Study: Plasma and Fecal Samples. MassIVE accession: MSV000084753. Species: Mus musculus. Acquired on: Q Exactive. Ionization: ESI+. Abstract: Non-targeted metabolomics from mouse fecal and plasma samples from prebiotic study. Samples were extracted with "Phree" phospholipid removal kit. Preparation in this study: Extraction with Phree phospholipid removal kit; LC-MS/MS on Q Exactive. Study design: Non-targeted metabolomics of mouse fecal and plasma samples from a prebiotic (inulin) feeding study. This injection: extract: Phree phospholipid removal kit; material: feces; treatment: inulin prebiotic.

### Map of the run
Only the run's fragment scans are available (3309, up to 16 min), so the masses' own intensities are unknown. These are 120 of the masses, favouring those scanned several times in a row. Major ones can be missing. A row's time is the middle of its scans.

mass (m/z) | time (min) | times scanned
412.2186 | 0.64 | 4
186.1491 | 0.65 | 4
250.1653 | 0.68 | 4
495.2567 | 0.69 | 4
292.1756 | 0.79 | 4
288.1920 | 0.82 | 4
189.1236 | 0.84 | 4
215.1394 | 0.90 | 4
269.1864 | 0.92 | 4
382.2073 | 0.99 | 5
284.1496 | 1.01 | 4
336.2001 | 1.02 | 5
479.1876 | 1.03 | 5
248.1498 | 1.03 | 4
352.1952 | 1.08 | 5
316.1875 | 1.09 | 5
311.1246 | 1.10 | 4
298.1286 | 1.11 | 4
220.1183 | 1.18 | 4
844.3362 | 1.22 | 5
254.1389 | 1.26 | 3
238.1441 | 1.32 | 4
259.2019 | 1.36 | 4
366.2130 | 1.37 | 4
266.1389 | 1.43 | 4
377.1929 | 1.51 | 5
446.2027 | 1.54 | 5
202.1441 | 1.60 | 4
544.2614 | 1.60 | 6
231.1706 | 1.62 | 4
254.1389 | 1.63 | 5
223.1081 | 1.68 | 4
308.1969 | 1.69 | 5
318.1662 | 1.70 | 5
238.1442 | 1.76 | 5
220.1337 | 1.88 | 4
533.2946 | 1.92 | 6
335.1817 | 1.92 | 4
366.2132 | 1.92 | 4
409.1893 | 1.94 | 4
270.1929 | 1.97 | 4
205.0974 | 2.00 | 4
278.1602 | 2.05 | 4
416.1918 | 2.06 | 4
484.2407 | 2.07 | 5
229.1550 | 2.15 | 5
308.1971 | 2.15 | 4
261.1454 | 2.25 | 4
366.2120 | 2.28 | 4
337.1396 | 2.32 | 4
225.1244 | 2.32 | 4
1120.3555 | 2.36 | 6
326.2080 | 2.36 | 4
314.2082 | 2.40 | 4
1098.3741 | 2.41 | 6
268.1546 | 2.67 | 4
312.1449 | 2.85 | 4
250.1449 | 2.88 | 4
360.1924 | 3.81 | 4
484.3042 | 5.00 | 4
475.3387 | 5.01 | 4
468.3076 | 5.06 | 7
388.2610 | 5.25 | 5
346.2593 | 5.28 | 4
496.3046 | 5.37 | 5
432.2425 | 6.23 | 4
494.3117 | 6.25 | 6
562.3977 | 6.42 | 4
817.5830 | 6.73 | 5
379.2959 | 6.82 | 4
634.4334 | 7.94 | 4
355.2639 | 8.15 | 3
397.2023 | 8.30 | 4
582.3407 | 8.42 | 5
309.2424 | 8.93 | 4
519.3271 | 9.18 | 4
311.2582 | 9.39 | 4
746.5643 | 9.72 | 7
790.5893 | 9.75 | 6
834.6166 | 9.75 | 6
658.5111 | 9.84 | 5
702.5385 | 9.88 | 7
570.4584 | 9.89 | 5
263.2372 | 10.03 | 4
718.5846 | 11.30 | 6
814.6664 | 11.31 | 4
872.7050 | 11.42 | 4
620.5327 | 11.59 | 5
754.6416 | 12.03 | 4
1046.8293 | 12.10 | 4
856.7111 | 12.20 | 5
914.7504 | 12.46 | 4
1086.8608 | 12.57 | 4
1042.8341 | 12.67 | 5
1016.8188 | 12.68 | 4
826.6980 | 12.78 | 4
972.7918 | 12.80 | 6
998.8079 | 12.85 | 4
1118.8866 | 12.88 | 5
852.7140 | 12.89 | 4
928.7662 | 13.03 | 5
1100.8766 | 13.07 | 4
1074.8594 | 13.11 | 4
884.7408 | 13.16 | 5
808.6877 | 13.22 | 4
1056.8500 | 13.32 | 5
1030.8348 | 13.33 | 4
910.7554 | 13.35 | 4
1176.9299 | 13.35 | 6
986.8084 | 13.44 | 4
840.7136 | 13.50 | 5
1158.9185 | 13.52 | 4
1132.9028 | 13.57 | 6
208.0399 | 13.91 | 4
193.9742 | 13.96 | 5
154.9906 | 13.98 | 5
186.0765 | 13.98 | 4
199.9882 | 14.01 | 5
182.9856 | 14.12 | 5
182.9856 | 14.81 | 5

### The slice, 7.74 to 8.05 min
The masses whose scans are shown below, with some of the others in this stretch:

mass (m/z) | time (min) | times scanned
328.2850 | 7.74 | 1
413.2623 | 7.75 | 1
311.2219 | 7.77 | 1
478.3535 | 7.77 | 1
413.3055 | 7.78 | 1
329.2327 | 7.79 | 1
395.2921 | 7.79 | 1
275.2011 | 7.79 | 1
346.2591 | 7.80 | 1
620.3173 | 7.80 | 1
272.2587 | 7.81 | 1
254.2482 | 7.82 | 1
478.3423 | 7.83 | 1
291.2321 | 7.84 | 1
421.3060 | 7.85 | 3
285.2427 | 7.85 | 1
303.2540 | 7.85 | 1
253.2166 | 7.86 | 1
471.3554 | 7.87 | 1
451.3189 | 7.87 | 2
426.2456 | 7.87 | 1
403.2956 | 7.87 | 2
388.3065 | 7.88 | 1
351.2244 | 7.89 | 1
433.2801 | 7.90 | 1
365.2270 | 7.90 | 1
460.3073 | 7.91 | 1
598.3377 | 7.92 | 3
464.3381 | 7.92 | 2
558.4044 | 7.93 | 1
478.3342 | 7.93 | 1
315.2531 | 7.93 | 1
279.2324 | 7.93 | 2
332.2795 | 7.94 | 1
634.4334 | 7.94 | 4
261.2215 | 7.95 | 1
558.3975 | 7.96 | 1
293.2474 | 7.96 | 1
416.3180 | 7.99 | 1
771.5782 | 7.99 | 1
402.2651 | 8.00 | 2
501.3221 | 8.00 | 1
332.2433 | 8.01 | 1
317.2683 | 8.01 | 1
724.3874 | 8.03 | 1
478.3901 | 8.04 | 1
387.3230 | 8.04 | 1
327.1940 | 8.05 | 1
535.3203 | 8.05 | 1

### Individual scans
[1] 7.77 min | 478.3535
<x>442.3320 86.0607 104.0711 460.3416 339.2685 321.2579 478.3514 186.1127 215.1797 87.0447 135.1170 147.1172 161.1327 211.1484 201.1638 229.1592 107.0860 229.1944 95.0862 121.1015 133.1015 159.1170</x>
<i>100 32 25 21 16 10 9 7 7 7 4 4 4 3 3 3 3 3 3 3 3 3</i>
Likely formula C28H47NO5 ([M+H]+, ion C28H48NO5+). Class: Steroids and steroid derivatives.
Peak formulas, by exact mass:
  478.3514: C28H48NO5+ precursor
  460.3416: C28H46NO4+ (loss of H2O)
  442.3320: C28H44NO3+ (loss of 2 H2O)
  215.1797: C16H23+
  186.1127: C9H16NO3+
  104.0711: C4H10NO2+
  87.0447: C4H7O2+
  86.0607: C4H8NO+
Chance of each structure for C28H47NO5 [M+H]+:
  CC(CCC(=O)NCCCC(=O)O)C1CCC2C3CCC4CC(O)CCC4(C)C3CC(O)C12C (in silico), p=0.12
  none of these, p=0.88

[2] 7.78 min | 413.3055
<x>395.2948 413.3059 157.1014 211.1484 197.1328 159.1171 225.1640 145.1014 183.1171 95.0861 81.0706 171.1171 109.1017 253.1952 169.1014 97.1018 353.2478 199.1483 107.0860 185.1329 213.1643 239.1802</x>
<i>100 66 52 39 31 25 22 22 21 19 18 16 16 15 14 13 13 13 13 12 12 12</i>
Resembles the [M+H-2H2O]+ spectrum of trihydroxycholestanoic acid (CC(CCCC(C)C1CCC2C3C(O)CC4CC(O)CCC4(C)C3CC(O)C12C)C(=O)O, m/z 415.3207); the precursor differs by -H2. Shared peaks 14, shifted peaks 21. That gives C27H41O3+. The link is tentative.
Peak formulas, by exact mass:
  413.3059: C27H41O3+ precursor
  395.2948: C27H39O2+ (loss of H2O)
  353.2478: C24H33O2+ (loss of C3H8O)
  253.1952: C19H25+
  239.1802: C18H23+
  225.1640: C17H21+
  213.1643: C16H21+
  211.1484: C16H19+
  199.1483: C15H19+
  197.1328: C15H17+
  185.1329: C14H17+
  183.1171: C14H15+
  171.1171: C13H15+
  169.1014: C13H13+
  159.1171: C12H15+
  157.1014: C12H13+
  145.1014: C11H13+
  109.1017: C8H13+
  107.0860: C8H11+
  95.0861: C7H11+

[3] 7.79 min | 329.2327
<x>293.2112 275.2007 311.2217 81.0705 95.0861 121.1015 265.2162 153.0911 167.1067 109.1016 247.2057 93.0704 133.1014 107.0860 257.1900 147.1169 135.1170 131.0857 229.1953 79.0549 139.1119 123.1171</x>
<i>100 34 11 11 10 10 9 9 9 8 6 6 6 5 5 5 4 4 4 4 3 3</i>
The ion is C18H33O5+. Class: Fatty Acyls.
Peak formulas, by exact mass:
  311.2217: C18H31O4+ (loss of H2O)
  293.2112: C18H29O3+ (loss of 2 H2O)
  275.2007: C18H27O2+ (loss of 3 H2O)
  265.2162: C17H29O2+ (loss of CH2O2 + H2O)
  257.1900: C18H25O+
  247.2057: C17H27O+
  167.1067: C10H15O2+
  153.0911: C9H13O2+
  147.1169: C11H15+
  135.1170: C10H15+
  133.1014: C10H13+
  121.1015: C9H13+
  109.1016: C8H13+
  107.0860: C8H11+
  95.0861: C7H11+
  93.0704: C7H9+
  81.0705: C6H9+

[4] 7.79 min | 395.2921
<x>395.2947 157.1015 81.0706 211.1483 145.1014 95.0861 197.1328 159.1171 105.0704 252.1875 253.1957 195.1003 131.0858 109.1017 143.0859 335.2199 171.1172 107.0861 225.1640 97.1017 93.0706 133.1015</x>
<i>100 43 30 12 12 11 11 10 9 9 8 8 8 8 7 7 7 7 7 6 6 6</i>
Small ions: 171.1172 C13H15+, 159.1171 C12H15+, 157.1015 C12H13+, 145.1014 C11H13+, 143.0859 C11H11+, 133.1015 C10H13+, 131.0858 C10H11+, 109.1017 C8H13+, 107.0861 C8H11+, 105.0704 C8H9+, 97.1017 C7H13+, 95.0861 C7H11+, 93.0706 C7H9+, 81.0706 C6H9+. Candidate ion formulas, none certain: C22H39N2O4+, score 0.21.

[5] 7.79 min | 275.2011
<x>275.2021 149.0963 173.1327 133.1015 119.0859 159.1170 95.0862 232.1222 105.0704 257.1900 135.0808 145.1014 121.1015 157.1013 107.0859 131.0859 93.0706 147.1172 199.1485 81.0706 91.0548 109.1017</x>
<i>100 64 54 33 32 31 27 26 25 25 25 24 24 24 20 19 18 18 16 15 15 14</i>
The ion is C18H27O2+.
Peak formulas, by exact mass:
  275.2021: C18H27O2+ precursor
  257.1900: C18H25O+ (loss of H2O)
  199.1485: C15H19+ (loss of C3H8O2)
  173.1327: C13H17+
  159.1170: C12H15+
  157.1013: C12H13+
  149.0963: C10H13O+
  147.1172: C11H15+
  145.1014: C11H13+
  135.0808: C9H11O+
  133.1015: C10H13+
  131.0859: C10H11+
  121.1015: C9H13+
  119.0859: C9H11+
  109.1017: C8H13+
  107.0859: C8H11+
  105.0704: C8H9+
  95.0862: C7H11+
  93.0706: C7H9+
  91.0548: C7H7+
  81.0706: C6H9+

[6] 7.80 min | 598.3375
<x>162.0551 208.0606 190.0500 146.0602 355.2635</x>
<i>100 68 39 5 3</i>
Candidate ion formulas, none certain: C34H48NO8+, score 0.85; C27H53NO11P+, score 0.10. If C34H48NO8+: assigned ions: 208.0606 C10H10NO4+, 190.0500 C10H8NO3+, 162.0551 C9H8NO2+, 146.0602 C9H8NO+.

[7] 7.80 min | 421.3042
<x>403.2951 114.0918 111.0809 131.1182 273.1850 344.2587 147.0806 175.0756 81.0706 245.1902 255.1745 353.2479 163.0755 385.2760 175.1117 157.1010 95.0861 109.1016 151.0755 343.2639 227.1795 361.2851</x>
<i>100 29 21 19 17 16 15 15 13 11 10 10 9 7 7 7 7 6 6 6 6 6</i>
Likely formula C24H40N2O4 ([M+H]+, ion C24H41N2O4+).
Peak formulas, by exact mass:
  403.2951: C24H39N2O3+ (loss of H2O)
  361.2851: C22H37N2O2+ (loss of C2H4O2)
  344.2587: C22H34NO2+ (loss of C2H7NO2)
  343.2639: C23H35O2+ (loss of CH6N2O2)
  273.1850: C18H25O2+
  245.1902: C17H25O+
  227.1795: C17H23+
  175.1117: C12H15O+
  175.0756: C11H11O2+
  163.0755: C10H11O2+
  157.1010: C12H13+
  151.0755: C9H11O2+
  147.0806: C10H11O+
  131.1182: C6H15N2O+
  114.0918: C6H12NO+
  111.0809: C7H11O+
  109.1016: C8H13+
  95.0861: C7H11+
  81.0706: C6H9+

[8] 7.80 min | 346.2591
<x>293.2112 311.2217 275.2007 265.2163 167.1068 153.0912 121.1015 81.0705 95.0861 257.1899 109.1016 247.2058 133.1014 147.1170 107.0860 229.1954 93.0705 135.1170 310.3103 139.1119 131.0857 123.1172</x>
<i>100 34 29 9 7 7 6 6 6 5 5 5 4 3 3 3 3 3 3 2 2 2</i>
Likely formula C18H32O5 ([M+NH4]+, ion C18H36NO5+). Class: Fatty Acyls.
Peak formulas, by exact mass:
  311.2217: C18H31O4+ (loss of H2O + NH3)
  293.2112: C18H29O3+ (loss of 2 H2O + NH3)
  275.2007: C18H27O2+
  265.2163: C17H29O2+
  257.1899: C18H25O+
  247.2058: C17H27O+
  167.1068: C10H15O2+
  153.0912: C9H13O2+
  121.1015: C9H13+
  109.1016: C8H13+
  95.0861: C7H11+
  81.0705: C6H9+

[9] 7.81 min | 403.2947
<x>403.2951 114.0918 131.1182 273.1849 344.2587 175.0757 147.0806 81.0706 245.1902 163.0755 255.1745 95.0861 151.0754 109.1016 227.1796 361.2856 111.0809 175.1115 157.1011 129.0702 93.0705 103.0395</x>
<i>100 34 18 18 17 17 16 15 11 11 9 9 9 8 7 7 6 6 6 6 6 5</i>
Elutes with scan 7, and together they fit one molecule, C24H40N2O4, as [M+H]+ there and [M+H-H2O]+ here. The ion is then C24H39N2O3+.
Peak formulas, by exact mass:
  403.2951: C24H39N2O3+ precursor
  361.2856: C22H37N2O2+ (loss of C2H2O)
  344.2587: C22H34NO2+ (loss of C2H5NO)
  273.1849: C18H25O2+
  255.1745: C18H23O+
  245.1902: C17H25O+
  227.1796: C17H23+
  175.1115: C12H15O+
  175.0757: C11H11O2+
  163.0755: C10H11O2+
  157.1011: C12H13+
  151.0754: C9H11O2+
  147.0806: C10H11O+
  131.1182: C6H15N2O+
  129.0702: C10H9+
  114.0918: C6H12NO+
  111.0809: C7H11O+
  109.1016: C8H13+
  103.0395: C4H7O3+
  95.0861: C7H11+
  93.0705: C7H9+
  81.0706: C6H9+

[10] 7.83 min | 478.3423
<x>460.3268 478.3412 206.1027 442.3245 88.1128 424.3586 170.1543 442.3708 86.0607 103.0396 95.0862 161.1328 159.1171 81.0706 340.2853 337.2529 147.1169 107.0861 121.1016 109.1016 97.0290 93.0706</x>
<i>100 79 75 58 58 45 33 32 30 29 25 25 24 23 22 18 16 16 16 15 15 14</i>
Small ions: 170.1543 C10H20NO+, 161.1328 C12H17+, 159.1171 C12H15+, 147.1169 C11H15+, 121.1016 C9H13+, 109.1016 C8H13+, 107.0861 C8H11+, 103.0396 C4H7O3+, 97.0290 C5H5O2+, 95.0862 C7H11+, 93.0706 C7H9+, 88.1128 C5H14N+, 86.0607 C4H8NO+, 81.0706 C6H9+.

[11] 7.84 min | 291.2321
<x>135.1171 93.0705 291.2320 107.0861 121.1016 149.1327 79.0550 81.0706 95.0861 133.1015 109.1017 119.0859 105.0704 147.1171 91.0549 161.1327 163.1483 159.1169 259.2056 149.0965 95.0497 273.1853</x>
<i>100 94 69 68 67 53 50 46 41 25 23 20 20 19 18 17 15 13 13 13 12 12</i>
The ion is C19H31O2+. Class: Fatty Acyls.
Peak formulas, by exact mass:
  291.2320: C19H31O2+ precursor
  259.2056: C18H27O+ (loss of CH4O)
  163.1483: C12H19+
  161.1327: C12H17+
  159.1169: C12H15+
  149.1327: C11H17+
  149.0965: C10H13O+
  147.1171: C11H15+
  135.1171: C10H15+
  133.1015: C10H13+
  121.1016: C9H13+
  119.0859: C9H11+
  109.1017: C8H13+
  107.0861: C8H11+
  105.0704: C8H9+
  95.0861: C7H11+
  95.0497: C6H7O+
  93.0705: C7H9+
  91.0549: C7H7+
  81.0706: C6H9+
  79.0550: C6H7+

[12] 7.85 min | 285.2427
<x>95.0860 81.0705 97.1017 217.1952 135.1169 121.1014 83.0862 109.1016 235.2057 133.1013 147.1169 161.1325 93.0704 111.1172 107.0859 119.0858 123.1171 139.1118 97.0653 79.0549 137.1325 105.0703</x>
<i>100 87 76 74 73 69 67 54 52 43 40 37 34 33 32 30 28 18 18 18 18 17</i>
The ion is C17H33O3+.
Peak formulas, by exact mass:
  235.2057: C16H27O+
  217.1952: C16H25+
  147.1169: C11H15+
  139.1118: C9H15O+
  137.1325: C10H17+
  135.1169: C10H15+
  133.1013: C10H13+
  123.1171: C9H15+
  121.1014: C9H13+
  119.0858: C9H11+
  111.1172: C8H15+
  109.1016: C8H13+
  107.0859: C8H11+
  105.0703: C8H9+
  97.1017: C7H13+
  97.0653: C6H9O+
  95.0860: C7H11+
  93.0704: C7H9+
  83.0862: C6H11+
  81.0705: C6H9+
  79.0549: C6H7+

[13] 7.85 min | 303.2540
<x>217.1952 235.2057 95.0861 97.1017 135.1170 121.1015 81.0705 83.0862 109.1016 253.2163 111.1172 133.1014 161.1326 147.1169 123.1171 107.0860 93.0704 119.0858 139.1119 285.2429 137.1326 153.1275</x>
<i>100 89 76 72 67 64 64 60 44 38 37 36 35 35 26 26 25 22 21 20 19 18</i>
Likely formula C17H34O4 ([M+H]+, ion C17H35O4+). Class: Fatty Acyls.
Peak formulas, by exact mass:
  285.2429: C17H33O3+ (loss of H2O)
  253.2163: C16H29O2+
  235.2057: C16H27O+
  217.1952: C16H25+
  161.1326: C12H17+
  153.1275: C10H17O+
  147.1169: C11H15+
  139.1119: C9H15O+
  137.1326: C10H17+
  135.1170: C10H15+
  133.1014: C10H13+
  123.1171: C9H15+
  121.1015: C9H13+
  119.0858: C9H11+
  111.1172: C8H15+
  109.1016: C8H13+
  107.0860: C8H11+
  97.1017: C7H13+
  95.0861: C7H11+
  93.0704: C7H9+
  83.0862: C6H11+
  81.0705: C6H9+
Chance of each structure for C17H34O4 [M+H]+:
  methyl 10,16-dihydroxyhexadecanoate, COC(=O)CCCCCCCCC(O)CCCCCCO, p=0.28
  methyl 9,16-dihydroxyhexadecanoate, COC(=O)CCCCCCCC(O)CCCCCCCO, p=0.14
  methyl 7,16-dihydroxyhexadecanoate, COC(=O)CCCCCC(O)CCCCCCCCCO, p=0.04
  methyl 8,16-dihydroxyhexadecanoate, COC(=O)CCCCCCC(O)CCCCCCCCO, p=0.03
  none of these, p=0.51

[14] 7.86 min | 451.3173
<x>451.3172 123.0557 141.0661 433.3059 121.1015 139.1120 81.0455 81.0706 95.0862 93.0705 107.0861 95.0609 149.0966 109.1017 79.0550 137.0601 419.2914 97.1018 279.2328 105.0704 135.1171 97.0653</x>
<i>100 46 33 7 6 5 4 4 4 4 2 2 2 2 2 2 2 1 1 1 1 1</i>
Formula only (level 4): C25H42N2O5, [M+H]+.
Peak formulas, by exact mass:
  451.3172: C25H43N2O5+ precursor
  433.3059: C25H41N2O4+ (loss of H2O)
  149.0966: C10H13O+
  141.0661: C6H9N2O2+
  139.1120: C9H15O+
  123.0557: C6H7N2O+
  121.1015: C9H13+
  107.0861: C8H11+
  95.0862: C7H11+
  95.0609: C5H7N2+
  93.0705: C7H9+
  81.0706: C6H9+
  81.0455: C4H5N2+

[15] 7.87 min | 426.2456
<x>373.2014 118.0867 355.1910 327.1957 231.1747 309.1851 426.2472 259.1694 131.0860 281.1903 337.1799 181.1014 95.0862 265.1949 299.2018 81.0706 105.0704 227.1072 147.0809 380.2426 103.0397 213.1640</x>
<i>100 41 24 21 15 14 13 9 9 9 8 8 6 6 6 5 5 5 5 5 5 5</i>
Small ions: 131.0860 C10H11+, 118.0867 C5H12NO2+, 95.0862 C7H11+, 81.0706 C6H9+.

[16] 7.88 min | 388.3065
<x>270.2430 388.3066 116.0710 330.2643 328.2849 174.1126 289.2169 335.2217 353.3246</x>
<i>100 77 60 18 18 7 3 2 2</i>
Ion formula probably C21H42NO5+.
Peak formulas, by exact mass:
  388.3066: C21H42NO5+ precursor
  330.2643: C18H36NO4+ (loss of C3H6O)
  328.2849: C19H38NO3+ (loss of C2H4O2)
  270.2430: C16H32NO2+
  174.1126: C8H16NO3+
  116.0710: C5H10NO2+

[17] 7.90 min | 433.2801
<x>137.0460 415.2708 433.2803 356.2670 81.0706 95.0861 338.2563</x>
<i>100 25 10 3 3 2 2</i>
Ion formula probably C23H37N4O4+.
Peak formulas, by exact mass:
  433.2803: C23H37N4O4+ precursor
  415.2708: C23H35N4O3+ (loss of H2O)
  137.0460: C5H5N4O+

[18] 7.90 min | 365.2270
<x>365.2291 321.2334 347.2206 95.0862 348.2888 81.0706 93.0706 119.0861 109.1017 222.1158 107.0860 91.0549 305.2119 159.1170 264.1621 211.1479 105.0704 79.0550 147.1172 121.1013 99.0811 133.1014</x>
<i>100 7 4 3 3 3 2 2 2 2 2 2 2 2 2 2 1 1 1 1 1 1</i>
Small ions: 159.1170 C12H15+, 147.1172 C11H15+, 133.1014 C10H13+, 121.1013 C9H13+, 119.0861 C9H11+, 109.1017 C8H13+, 107.0860 C8H11+, 105.0704 C8H9+, 99.0811 C6H11O+, 95.0862 C7H11+, 93.0706 C7H9+, 91.0549 C7H7+, 81.0706 C6H9+, 79.0550 C6H7+. Possible markers: 91.0549 (benzyl or tropylium).

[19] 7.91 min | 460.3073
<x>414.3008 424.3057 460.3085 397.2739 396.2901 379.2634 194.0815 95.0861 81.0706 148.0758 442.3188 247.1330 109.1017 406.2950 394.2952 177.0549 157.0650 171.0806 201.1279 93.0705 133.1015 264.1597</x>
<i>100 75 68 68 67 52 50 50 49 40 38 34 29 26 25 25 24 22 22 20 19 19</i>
Candidate ion formulas, none certain: C27H42NO5+, score 0.75. If C27H42NO5+: peaks explained: 414.3008 C26H40NO3+, 406.2950 C24H40NO4+, 397.2739 C26H37O3+, 396.2901 C26H38NO2+, 394.2952 C23H40NO4+, 379.2634 C26H35O2+, 264.1597 C15H22NO3+, 247.1330 C15H19O3+, 201.1279 C14H17O+, 194.0815 C10H12NO3+, 177.0549 C10H9O3+, 171.0806 C12H11O+, 157.0650 C11H9O+, 148.0758 C9H10NO+, 133.1015 C10H13+, 109.1017 C8H13+, 95.0861 C7H11+, 93.0705 C7H9+, 81.0706 C6H9+.

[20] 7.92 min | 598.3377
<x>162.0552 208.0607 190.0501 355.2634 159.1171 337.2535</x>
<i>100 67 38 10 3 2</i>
Candidate ion formulas, none certain: C34H48NO8+, score 0.84; C27H53NO11P+, score 0.08. If C34H48NO8+: peaks explained: 355.2634 C24H35O2+, 208.0607 C10H10NO4+, 190.0501 C10H8NO3+, 162.0552 C9H8NO2+.

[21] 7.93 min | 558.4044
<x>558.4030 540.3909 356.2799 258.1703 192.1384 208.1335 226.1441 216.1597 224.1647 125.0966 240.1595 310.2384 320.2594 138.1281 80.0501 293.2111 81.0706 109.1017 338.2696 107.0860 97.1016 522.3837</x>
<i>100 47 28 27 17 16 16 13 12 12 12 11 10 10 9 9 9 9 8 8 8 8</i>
Mass differences fit 2 H2O to 522.3837. Small ions: 138.1281 C9H16N+, 125.0966 C8H13O+, 109.1017 C8H13+, 107.0860 C8H11+, 97.1016 C7H13+, 81.0706 C6H9+, 80.0501 C5H6N+.

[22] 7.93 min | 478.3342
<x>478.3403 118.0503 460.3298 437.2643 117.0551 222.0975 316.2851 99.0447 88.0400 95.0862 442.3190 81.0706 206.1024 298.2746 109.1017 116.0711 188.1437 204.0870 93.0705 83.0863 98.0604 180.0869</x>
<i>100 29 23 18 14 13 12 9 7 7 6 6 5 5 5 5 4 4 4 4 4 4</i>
Small ions: 118.0503 C4H8NO3+, 117.0551 C5H9O3+, 116.0711 C5H10NO2+, 109.1017 C8H13+, 99.0447 C5H7O2+, 98.0604 C5H8NO+, 95.0862 C7H11+, 93.0705 C7H9+, 88.0400 C3H6NO2+, 83.0863 C6H11+, 81.0706 C6H9+.

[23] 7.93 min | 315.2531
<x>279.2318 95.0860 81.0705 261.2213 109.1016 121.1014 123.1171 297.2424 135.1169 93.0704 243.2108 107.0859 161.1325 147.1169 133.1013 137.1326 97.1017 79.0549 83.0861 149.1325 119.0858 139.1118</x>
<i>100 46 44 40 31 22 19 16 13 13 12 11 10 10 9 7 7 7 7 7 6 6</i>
Likely formula C18H34O4 ([M+H]+, ion C18H35O4+).
Peak formulas, by exact mass:
  297.2424: C18H33O3+ (loss of H2O)
  279.2318: C18H31O2+ (loss of 2 H2O)
  261.2213: C18H29O+ (loss of 3 H2O)
  243.2108: C18H27+
  161.1325: C12H17+
  149.1325: C11H17+
  147.1169: C11H15+
  139.1118: C9H15O+
  137.1326: C10H17+
  135.1169: C10H15+
  133.1013: C10H13+
  123.1171: C9H15+
  121.1014: C9H13+
  119.0858: C9H11+
  109.1016: C8H13+
  107.0859: C8H11+
  97.1017: C7H13+
  95.0860: C7H11+
  93.0704: C7H9+
  83.0861: C6H11+
  81.0705: C6H9+
  79.0549: C6H7+
Chance of each structure for C18H34O4 [M+H]+:
  18-hydroxy-(9,10)-epoxy-octadecanoate, O=C(O)CCCCCCCC1OC1CCCCCCCCO, p=0.10
  none of these, p=0.90

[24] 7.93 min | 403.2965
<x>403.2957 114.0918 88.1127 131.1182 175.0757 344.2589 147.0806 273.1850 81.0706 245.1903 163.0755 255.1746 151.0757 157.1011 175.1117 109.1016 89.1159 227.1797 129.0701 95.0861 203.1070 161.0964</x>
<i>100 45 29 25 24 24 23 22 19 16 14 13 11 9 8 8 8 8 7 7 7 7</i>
Comes out with scan 7, and the two masses fit one molecule, C24H40N2O4, as [M+H]+ there and [M+H-H2O]+ here. That would make the ion C24H39N2O3+.
Peak formulas, by exact mass:
  403.2957: C24H39N2O3+ precursor
  344.2589: C22H34NO2+ (loss of C2H5NO)
  273.1850: C18H25O2+
  255.1746: C18H23O+
  245.1903: C17H25O+
  227.1797: C17H23+
  203.1070: C13H15O2+
  175.1117: C12H15O+
  175.0757: C11H11O2+
  163.0755: C10H11O2+
  161.0964: C11H13O+
  157.1011: C12H13+
  151.0757: C9H11O2+
  147.0806: C10H11O+
  131.1182: C6H15N2O+
  129.0701: C10H9+
  114.0918: C6H12NO+
  109.1016: C8H13+
  95.0861: C7H11+
  88.1127: C5H14N+
  81.0706: C6H9+

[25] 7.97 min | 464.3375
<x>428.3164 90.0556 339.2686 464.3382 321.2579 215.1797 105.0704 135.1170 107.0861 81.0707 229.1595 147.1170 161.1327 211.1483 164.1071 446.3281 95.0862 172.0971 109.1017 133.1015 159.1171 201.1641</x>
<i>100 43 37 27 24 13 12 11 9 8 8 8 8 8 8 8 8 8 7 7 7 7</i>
Level 2: Ala-DCA | C27H45NO5 | [M+H]+ | CC(NC(=O)CCC(C)C1CCC2C3CCC4CC(O)CCC4(C)C3CC(O)C12C)C(=O)O Ambiguous: Ala-HDCA (CC(NC(=O)CCC(C)C1CCC2C3CC(O)C4CC(O)CCC4(C)C3CCC12C)C(=O)O) fits too.
Peak formulas, by exact mass:
  464.3382: C27H46NO5+ precursor
  446.3281: C27H44NO4+ (loss of H2O)
  428.3164: C27H42NO3+ (loss of 2 H2O)
  339.2686: C24H35O+
  321.2579: C24H33+
  229.1595: C16H21O+
  215.1797: C16H23+
  211.1483: C16H19+
  201.1641: C15H21+
  172.0971: C8H14NO3+
  161.1327: C12H17+
  159.1171: C12H15+
  147.1170: C11H15+
  135.1170: C10H15+
  133.1015: C10H13+
  109.1017: C8H13+
  107.0861: C8H11+
  105.0704: C8H9+
  95.0862: C7H11+
  90.0556: C3H8NO2+
  81.0707: C6H9+

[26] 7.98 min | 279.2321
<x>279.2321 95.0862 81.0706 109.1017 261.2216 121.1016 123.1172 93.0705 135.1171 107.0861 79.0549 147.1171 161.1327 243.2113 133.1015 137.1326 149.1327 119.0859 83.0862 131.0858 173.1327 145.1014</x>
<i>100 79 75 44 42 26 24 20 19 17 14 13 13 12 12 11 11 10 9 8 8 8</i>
The ion is C18H31O2+. Class: Fatty Acyls.
Peak formulas, by exact mass:
  279.2321: C18H31O2+ precursor
  261.2216: C18H29O+ (loss of H2O)
  243.2113: C18H27+ (loss of 2 H2O)
  161.1327: C12H17+
  149.1327: C11H17+
  147.1171: C11H15+
  145.1014: C11H13+
  137.1326: C10H17+
  135.1171: C10H15+
  133.1015: C10H13+
  131.0858: C10H11+
  123.1172: C9H15+
  121.1016: C9H13+
  119.0859: C9H11+
  109.1017: C8H13+
  107.0861: C8H11+
  95.0862: C7H11+
  93.0705: C7H9+
  83.0862: C6H11+
  81.0706: C6H9+
  79.0549: C6H7+

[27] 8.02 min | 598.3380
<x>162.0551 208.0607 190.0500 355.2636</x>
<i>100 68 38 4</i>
Candidate ion formulas, none certain: C34H48NO8+, score 0.82. If C34H48NO8+: assigned product ions: 208.0607 C10H10NO4+, 190.0500 C10H8NO3+, 162.0551 C9H8NO2+.

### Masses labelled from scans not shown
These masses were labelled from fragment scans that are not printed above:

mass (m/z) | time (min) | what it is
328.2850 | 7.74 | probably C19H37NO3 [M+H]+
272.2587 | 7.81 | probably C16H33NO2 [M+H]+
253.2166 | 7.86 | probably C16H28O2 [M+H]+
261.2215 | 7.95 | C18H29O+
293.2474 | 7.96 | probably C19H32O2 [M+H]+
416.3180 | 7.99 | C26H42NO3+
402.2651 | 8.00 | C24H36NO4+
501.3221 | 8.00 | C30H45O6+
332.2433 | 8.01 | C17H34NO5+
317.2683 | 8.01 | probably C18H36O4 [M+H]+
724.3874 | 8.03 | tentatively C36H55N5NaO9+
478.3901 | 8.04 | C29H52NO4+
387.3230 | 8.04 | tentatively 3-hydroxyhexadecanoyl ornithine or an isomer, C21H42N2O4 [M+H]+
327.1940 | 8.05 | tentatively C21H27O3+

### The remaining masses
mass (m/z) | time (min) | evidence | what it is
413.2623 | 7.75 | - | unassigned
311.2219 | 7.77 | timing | probably [M+H-H2O]+ of the molecule that gives 346.2591 (C18H32O5)
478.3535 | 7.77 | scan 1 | probably C28H47NO5 [M+H]+
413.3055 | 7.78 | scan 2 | C27H41O3+
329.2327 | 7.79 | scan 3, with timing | probably [M+H]+ of the molecule that gives 346.2591 (C18H32O5)
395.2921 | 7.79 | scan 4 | unassigned
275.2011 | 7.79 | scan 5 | C18H27O2+
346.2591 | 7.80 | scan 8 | probably C18H32O5 [M+NH4]+
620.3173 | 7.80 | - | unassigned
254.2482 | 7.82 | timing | probably [M+H-H2O]+ of the molecule that gives 272.2587 (C16H33NO2)
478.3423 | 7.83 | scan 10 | unassigned
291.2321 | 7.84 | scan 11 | C19H31O2+
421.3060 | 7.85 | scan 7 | probably C24H40N2O4 [M+H]+
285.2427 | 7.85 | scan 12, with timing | probably [M+H-H2O]+ of the molecule that gives 303.2540 (C17H34O4)
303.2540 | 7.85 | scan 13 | probably C17H34O4 [M+H]+
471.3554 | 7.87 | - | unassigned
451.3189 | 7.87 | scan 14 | probably C25H42N2O5 [M+H]+
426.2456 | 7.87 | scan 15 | unassigned
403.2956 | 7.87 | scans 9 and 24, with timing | probably [M+H-H2O]+ of the molecule that gives 421.3060 (C24H40N2O4)
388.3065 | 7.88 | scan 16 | tentatively C21H42NO5+
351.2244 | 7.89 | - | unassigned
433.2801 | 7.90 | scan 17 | tentatively C23H37N4O4+
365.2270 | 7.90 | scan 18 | unassigned
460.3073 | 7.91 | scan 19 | unassigned
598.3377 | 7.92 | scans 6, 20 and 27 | unassigned
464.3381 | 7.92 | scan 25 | putatively Ala-DCA or an isomer, C27H45NO5 [M+H]+
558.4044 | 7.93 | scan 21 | unassigned
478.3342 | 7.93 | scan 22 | unassigned
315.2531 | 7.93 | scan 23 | probably C18H34O4 [M+H]+
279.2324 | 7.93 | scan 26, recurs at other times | C18H31O2+ (perhaps background, or a peak's tail)
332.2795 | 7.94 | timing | probably [M+NH4]+ of the molecule that gives 315.2531 (C18H34O4)
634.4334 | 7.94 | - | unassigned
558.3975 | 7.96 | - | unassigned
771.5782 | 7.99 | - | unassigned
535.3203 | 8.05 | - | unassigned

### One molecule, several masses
- At 7.80 min, 3 masses probably come from one molecule, C18H32O5: 346.2591 [M+NH4]+, 329.2327 [M+H]+ and 311.2219 [M+H-H2O]+.
- At 7.81 min, 2 masses probably come from one molecule, C16H33NO2: 272.2587 [M+H]+ and 254.2482 [M+H-H2O]+.
- At 7.85 min, 2 masses probably come from one molecule, C24H40N2O4: 421.3060 [M+H]+ and 403.2956 [M+H-H2O]+.
- At 7.85 min, 2 masses probably come from one molecule, C17H34O4: 303.2540 [M+H]+ and 285.2427 [M+H-H2O]+.
- At 7.93 min, 2 masses probably come from one molecule, C18H34O4: 315.2531 [M+H]+ and 332.2795 [M+NH4]+.